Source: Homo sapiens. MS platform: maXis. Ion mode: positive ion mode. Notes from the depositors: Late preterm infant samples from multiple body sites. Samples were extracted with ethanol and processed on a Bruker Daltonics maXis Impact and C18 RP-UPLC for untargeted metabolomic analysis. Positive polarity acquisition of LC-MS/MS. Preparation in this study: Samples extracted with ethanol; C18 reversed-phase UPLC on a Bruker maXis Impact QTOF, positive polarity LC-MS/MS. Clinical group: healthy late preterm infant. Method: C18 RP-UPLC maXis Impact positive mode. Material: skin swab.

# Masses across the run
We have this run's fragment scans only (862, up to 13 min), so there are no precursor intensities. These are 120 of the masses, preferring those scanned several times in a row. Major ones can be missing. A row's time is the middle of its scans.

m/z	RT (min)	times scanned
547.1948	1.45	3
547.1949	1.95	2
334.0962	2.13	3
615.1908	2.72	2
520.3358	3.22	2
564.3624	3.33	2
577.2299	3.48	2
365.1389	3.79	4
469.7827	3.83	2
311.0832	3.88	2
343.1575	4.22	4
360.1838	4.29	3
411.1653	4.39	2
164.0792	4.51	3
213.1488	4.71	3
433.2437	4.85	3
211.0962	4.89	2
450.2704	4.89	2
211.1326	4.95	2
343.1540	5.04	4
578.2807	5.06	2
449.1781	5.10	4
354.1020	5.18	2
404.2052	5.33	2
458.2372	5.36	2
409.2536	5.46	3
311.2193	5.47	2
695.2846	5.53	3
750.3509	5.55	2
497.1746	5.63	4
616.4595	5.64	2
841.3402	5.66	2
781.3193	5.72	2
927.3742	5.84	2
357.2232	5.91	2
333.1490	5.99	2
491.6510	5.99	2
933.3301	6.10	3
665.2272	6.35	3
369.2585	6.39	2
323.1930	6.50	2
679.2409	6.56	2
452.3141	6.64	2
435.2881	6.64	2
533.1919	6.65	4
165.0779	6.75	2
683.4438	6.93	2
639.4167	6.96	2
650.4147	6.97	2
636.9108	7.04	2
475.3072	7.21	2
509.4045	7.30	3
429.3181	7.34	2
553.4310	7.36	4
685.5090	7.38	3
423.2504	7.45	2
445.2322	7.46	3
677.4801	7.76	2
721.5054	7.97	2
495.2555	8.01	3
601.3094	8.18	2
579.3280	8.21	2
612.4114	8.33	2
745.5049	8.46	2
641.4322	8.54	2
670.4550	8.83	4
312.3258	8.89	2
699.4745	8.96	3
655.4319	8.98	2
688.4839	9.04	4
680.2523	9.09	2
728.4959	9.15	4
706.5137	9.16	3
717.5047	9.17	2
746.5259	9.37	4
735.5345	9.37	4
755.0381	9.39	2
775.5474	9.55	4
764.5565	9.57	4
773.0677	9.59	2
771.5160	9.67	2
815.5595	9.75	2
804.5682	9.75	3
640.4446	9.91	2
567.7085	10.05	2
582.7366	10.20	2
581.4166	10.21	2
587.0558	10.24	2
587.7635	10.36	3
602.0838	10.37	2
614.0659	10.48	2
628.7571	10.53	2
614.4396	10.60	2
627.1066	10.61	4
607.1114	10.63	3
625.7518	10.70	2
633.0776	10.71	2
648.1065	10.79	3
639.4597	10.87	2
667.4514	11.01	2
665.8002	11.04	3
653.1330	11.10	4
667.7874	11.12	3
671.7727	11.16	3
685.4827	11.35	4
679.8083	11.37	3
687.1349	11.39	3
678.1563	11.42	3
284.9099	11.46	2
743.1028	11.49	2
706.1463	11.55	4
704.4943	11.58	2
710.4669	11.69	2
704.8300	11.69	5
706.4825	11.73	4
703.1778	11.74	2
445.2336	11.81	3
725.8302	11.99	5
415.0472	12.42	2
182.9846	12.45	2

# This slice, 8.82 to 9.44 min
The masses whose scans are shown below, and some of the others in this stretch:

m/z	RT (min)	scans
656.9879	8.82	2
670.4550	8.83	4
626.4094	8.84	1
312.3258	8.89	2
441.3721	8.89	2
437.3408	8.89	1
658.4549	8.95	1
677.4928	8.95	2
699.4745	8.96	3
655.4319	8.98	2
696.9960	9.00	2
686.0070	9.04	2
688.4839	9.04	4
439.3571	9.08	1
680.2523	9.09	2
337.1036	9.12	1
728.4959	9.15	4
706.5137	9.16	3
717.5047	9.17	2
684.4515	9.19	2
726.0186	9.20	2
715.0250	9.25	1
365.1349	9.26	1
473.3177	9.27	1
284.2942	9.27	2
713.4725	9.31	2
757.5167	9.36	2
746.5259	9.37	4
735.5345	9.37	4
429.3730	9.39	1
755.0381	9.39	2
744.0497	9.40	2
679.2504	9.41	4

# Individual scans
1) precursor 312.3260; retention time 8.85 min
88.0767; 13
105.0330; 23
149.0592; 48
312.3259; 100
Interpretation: Composition C20H42NO+; not identified further. A better scan would help confirm this.

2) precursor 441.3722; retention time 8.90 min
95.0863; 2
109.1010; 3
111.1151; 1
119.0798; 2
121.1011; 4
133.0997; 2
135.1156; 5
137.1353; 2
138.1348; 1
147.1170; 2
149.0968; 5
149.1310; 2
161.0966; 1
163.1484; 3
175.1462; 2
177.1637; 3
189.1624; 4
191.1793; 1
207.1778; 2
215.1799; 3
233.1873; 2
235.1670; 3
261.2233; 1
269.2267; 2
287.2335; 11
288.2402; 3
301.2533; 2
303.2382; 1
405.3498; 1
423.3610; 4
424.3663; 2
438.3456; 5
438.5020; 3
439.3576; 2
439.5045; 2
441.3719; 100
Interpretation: Ion C30H49O2+, likely [M+H]+ of C30H48O2; structure open. A better scan would help confirm this.
Chance of each structure for C30H48O2 [M+H]+: 11-oxo-alpha-amyrin, CC1CCC2(C)CCC3(C)C(=CC(=O)C4C5(C)CCC(O)C(C)(C)C5CCC43C)C2C1C 12% | 11-oxo-beta-amyrin, CC1(C)CCC2(C)CCC3(C)C(=CC(=O)C4C5(C)CCC(O)C(C)(C)C5CCC43C)C2C1 10% | not listed 78%
Assigned peaks: 95.0863 C7H11+ | 109.1010 C8H13+ | 111.1151 C8H15+ | 121.1011 C9H13+ | 133.0997 C10H13+ | 135.1156 C10H15+ | 147.1170 C11H15+ | 149.0968 C10H13O+ | 149.1310 C11H17+ | 161.0966 C11H13O+ | 163.1484 C12H19+ | 175.1462 C13H19+ | 177.1637 C13H21+ | 189.1624 C14H21+ | 191.1793 C14H23+ | 215.1799 C16H23+ | 233.1873 C16H25O+ | 235.1670 C15H23O2+ | 261.2233 C18H29O+ | 269.2267 C20H29+ | 301.2533 C21H33O+ | 405.3498 C30H45+ | 423.3610 C30H47O+ | 441.3719 C30H49O2+ (precursor)

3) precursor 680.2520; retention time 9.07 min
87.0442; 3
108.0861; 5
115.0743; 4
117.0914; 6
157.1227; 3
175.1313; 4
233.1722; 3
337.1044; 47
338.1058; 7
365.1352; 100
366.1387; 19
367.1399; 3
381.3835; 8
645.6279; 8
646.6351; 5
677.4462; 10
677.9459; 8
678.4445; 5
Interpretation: Formula candidates: C39H38NO10+ 0.10. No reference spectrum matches.

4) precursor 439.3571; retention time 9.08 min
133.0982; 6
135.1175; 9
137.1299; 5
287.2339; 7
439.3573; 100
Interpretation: Composition C30H47O2+; not identified further. A better scan would help confirm this.
Assigned peaks: 135.1175 C10H15+ | 287.2339 C20H31O+ | 439.3573 C30H47O2+ (precursor)

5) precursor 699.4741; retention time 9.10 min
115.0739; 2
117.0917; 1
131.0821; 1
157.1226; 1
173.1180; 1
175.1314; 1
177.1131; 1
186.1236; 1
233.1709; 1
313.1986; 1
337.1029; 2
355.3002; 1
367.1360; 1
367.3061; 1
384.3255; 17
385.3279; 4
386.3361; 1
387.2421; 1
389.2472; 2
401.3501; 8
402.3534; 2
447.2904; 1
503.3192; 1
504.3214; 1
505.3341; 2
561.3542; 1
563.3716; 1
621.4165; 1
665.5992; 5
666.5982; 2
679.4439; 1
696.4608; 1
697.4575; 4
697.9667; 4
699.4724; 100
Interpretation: Tentatively the lipid PC 30:4 (C38H68NO8P, [M+H]+). What was isolated is the M+1 isotope of that ion.

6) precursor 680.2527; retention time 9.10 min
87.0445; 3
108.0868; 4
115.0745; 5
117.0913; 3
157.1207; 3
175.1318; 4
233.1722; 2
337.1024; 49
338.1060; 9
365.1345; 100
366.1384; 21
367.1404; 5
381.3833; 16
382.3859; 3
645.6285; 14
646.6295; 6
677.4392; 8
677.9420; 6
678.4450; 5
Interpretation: Formula candidates: C39H38NO10+ 0.22; C32H42NO15+ 0.14. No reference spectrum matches.

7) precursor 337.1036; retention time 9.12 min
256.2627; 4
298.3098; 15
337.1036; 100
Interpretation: Tentative composition C18H18NaO5+. A better scan would help confirm this.

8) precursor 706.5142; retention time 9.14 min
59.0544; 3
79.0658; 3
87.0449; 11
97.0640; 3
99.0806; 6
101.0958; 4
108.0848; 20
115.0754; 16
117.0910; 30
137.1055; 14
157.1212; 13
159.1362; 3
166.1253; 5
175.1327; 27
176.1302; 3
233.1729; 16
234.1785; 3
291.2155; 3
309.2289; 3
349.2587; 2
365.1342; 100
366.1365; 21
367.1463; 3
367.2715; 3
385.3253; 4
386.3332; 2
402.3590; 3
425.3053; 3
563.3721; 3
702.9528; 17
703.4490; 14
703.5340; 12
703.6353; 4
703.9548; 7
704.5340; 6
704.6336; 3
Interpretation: Tentative composition C41H73NO6P+. This ion alone may not settle the call.

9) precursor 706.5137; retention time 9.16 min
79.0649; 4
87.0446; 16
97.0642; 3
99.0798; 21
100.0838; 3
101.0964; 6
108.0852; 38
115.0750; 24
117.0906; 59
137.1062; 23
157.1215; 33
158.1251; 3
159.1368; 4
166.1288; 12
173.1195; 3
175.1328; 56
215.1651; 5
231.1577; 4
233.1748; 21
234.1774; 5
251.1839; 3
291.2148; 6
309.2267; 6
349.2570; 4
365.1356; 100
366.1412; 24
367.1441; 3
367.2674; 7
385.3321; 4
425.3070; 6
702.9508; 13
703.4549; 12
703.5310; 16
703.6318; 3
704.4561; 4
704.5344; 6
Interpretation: Tentative composition C41H73NO6P+. This ion alone may not settle the call.

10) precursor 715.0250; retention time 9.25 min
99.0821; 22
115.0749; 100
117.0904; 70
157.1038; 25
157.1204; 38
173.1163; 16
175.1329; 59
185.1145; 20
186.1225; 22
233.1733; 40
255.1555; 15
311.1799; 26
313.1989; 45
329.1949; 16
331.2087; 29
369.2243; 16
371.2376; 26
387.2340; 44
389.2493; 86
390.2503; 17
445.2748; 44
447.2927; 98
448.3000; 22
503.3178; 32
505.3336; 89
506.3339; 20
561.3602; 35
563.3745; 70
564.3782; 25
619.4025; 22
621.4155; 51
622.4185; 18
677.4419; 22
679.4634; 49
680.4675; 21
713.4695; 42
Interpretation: Small ions: 99.0821 C6H11O+. Formula: undetermined. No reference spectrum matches.

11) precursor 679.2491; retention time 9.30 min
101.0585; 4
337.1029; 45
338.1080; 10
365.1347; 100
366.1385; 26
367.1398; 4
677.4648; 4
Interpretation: Formula candidates: C29H43O18+ 0.15. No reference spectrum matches.

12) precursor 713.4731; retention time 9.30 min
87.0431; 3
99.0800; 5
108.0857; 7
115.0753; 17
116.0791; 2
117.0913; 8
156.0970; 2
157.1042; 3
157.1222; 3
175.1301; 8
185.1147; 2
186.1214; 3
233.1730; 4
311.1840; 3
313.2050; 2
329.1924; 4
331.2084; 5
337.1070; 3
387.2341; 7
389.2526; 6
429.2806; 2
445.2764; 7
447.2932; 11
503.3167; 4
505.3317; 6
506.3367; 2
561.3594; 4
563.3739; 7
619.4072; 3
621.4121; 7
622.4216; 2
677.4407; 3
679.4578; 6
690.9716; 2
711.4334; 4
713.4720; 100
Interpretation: Small ions: 87.0431 C4H7O2+. Formula: undetermined. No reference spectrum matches.

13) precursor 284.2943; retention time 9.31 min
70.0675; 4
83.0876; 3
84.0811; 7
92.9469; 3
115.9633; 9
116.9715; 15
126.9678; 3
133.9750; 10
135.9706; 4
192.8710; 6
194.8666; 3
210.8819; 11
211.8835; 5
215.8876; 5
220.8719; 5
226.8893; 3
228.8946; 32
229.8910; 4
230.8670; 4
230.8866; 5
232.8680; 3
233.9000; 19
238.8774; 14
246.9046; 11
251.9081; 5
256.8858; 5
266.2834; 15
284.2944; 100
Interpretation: Ion C18H38NO+, likely [M+H]+ of C18H37NO; structure open.

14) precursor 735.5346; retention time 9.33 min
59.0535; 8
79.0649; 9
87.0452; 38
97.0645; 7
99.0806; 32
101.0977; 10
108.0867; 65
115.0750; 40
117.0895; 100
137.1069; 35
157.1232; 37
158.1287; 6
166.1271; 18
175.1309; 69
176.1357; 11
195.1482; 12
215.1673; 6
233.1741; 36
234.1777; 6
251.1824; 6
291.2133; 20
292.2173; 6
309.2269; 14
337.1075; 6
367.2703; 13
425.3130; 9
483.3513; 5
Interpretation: Small ions: 101.0977 C6H13O+, 87.0452 C4H7O2+. Formula: undetermined. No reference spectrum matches.

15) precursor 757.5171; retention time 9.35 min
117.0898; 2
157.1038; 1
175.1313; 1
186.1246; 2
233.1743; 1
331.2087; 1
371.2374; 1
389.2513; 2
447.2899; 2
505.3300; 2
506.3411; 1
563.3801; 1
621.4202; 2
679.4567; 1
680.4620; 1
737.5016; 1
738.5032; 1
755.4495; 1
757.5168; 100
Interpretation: Tentative composition C42H75N2NaO6P+. This ion alone may not settle the call.
Assigned peaks: 117.0898 C6H13O2+ | 175.1313 C9H19O3+ | 186.1246 C11H17NNa+ | 757.5168 C42H75N2NaO6P+ (precursor)

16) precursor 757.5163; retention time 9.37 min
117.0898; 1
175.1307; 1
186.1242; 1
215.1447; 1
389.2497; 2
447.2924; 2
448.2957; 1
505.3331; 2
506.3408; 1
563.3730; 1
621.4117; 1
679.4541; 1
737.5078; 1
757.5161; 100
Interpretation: Tentative composition C43H75NaO7P+. This ion alone may not settle the call.
Assigned peaks: 117.0898 C6H13O2+ | 215.1447 C15H19O+ | 757.5161 C43H75NaO7P+ (precursor)

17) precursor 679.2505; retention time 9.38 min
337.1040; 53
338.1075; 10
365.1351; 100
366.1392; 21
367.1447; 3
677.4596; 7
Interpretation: Formula candidates: C29H43O18+ 0.10. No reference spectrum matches.

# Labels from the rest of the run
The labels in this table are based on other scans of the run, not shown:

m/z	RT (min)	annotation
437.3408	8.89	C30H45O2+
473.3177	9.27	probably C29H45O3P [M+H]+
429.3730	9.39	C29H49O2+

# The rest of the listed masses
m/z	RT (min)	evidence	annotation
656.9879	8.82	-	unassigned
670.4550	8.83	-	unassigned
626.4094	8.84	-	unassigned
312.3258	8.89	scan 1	probably C20H42NO+
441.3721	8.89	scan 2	probably C30H48O2 [M+H]+
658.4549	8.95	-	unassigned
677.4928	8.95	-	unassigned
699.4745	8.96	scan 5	perhaps an isotope peak of C38H69NO8P+
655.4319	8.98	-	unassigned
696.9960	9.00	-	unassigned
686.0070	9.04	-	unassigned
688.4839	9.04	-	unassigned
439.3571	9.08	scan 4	probably C30H47O2+
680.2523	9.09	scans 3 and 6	unassigned
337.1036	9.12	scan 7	tentatively C18H18NaO5+
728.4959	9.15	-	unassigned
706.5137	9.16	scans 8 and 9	tentatively C41H73NO6P+
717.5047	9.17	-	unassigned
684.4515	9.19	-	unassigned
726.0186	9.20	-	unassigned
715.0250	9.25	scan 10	unassigned
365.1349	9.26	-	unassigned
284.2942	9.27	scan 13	probably C18H37NO [M+H]+
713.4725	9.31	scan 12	unassigned
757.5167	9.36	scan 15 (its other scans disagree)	tentatively C42H75N2NaO6P+
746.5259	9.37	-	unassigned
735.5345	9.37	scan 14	unassigned
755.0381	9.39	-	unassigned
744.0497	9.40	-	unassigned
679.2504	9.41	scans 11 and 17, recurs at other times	unassigned (perhaps background, or a peak's tail)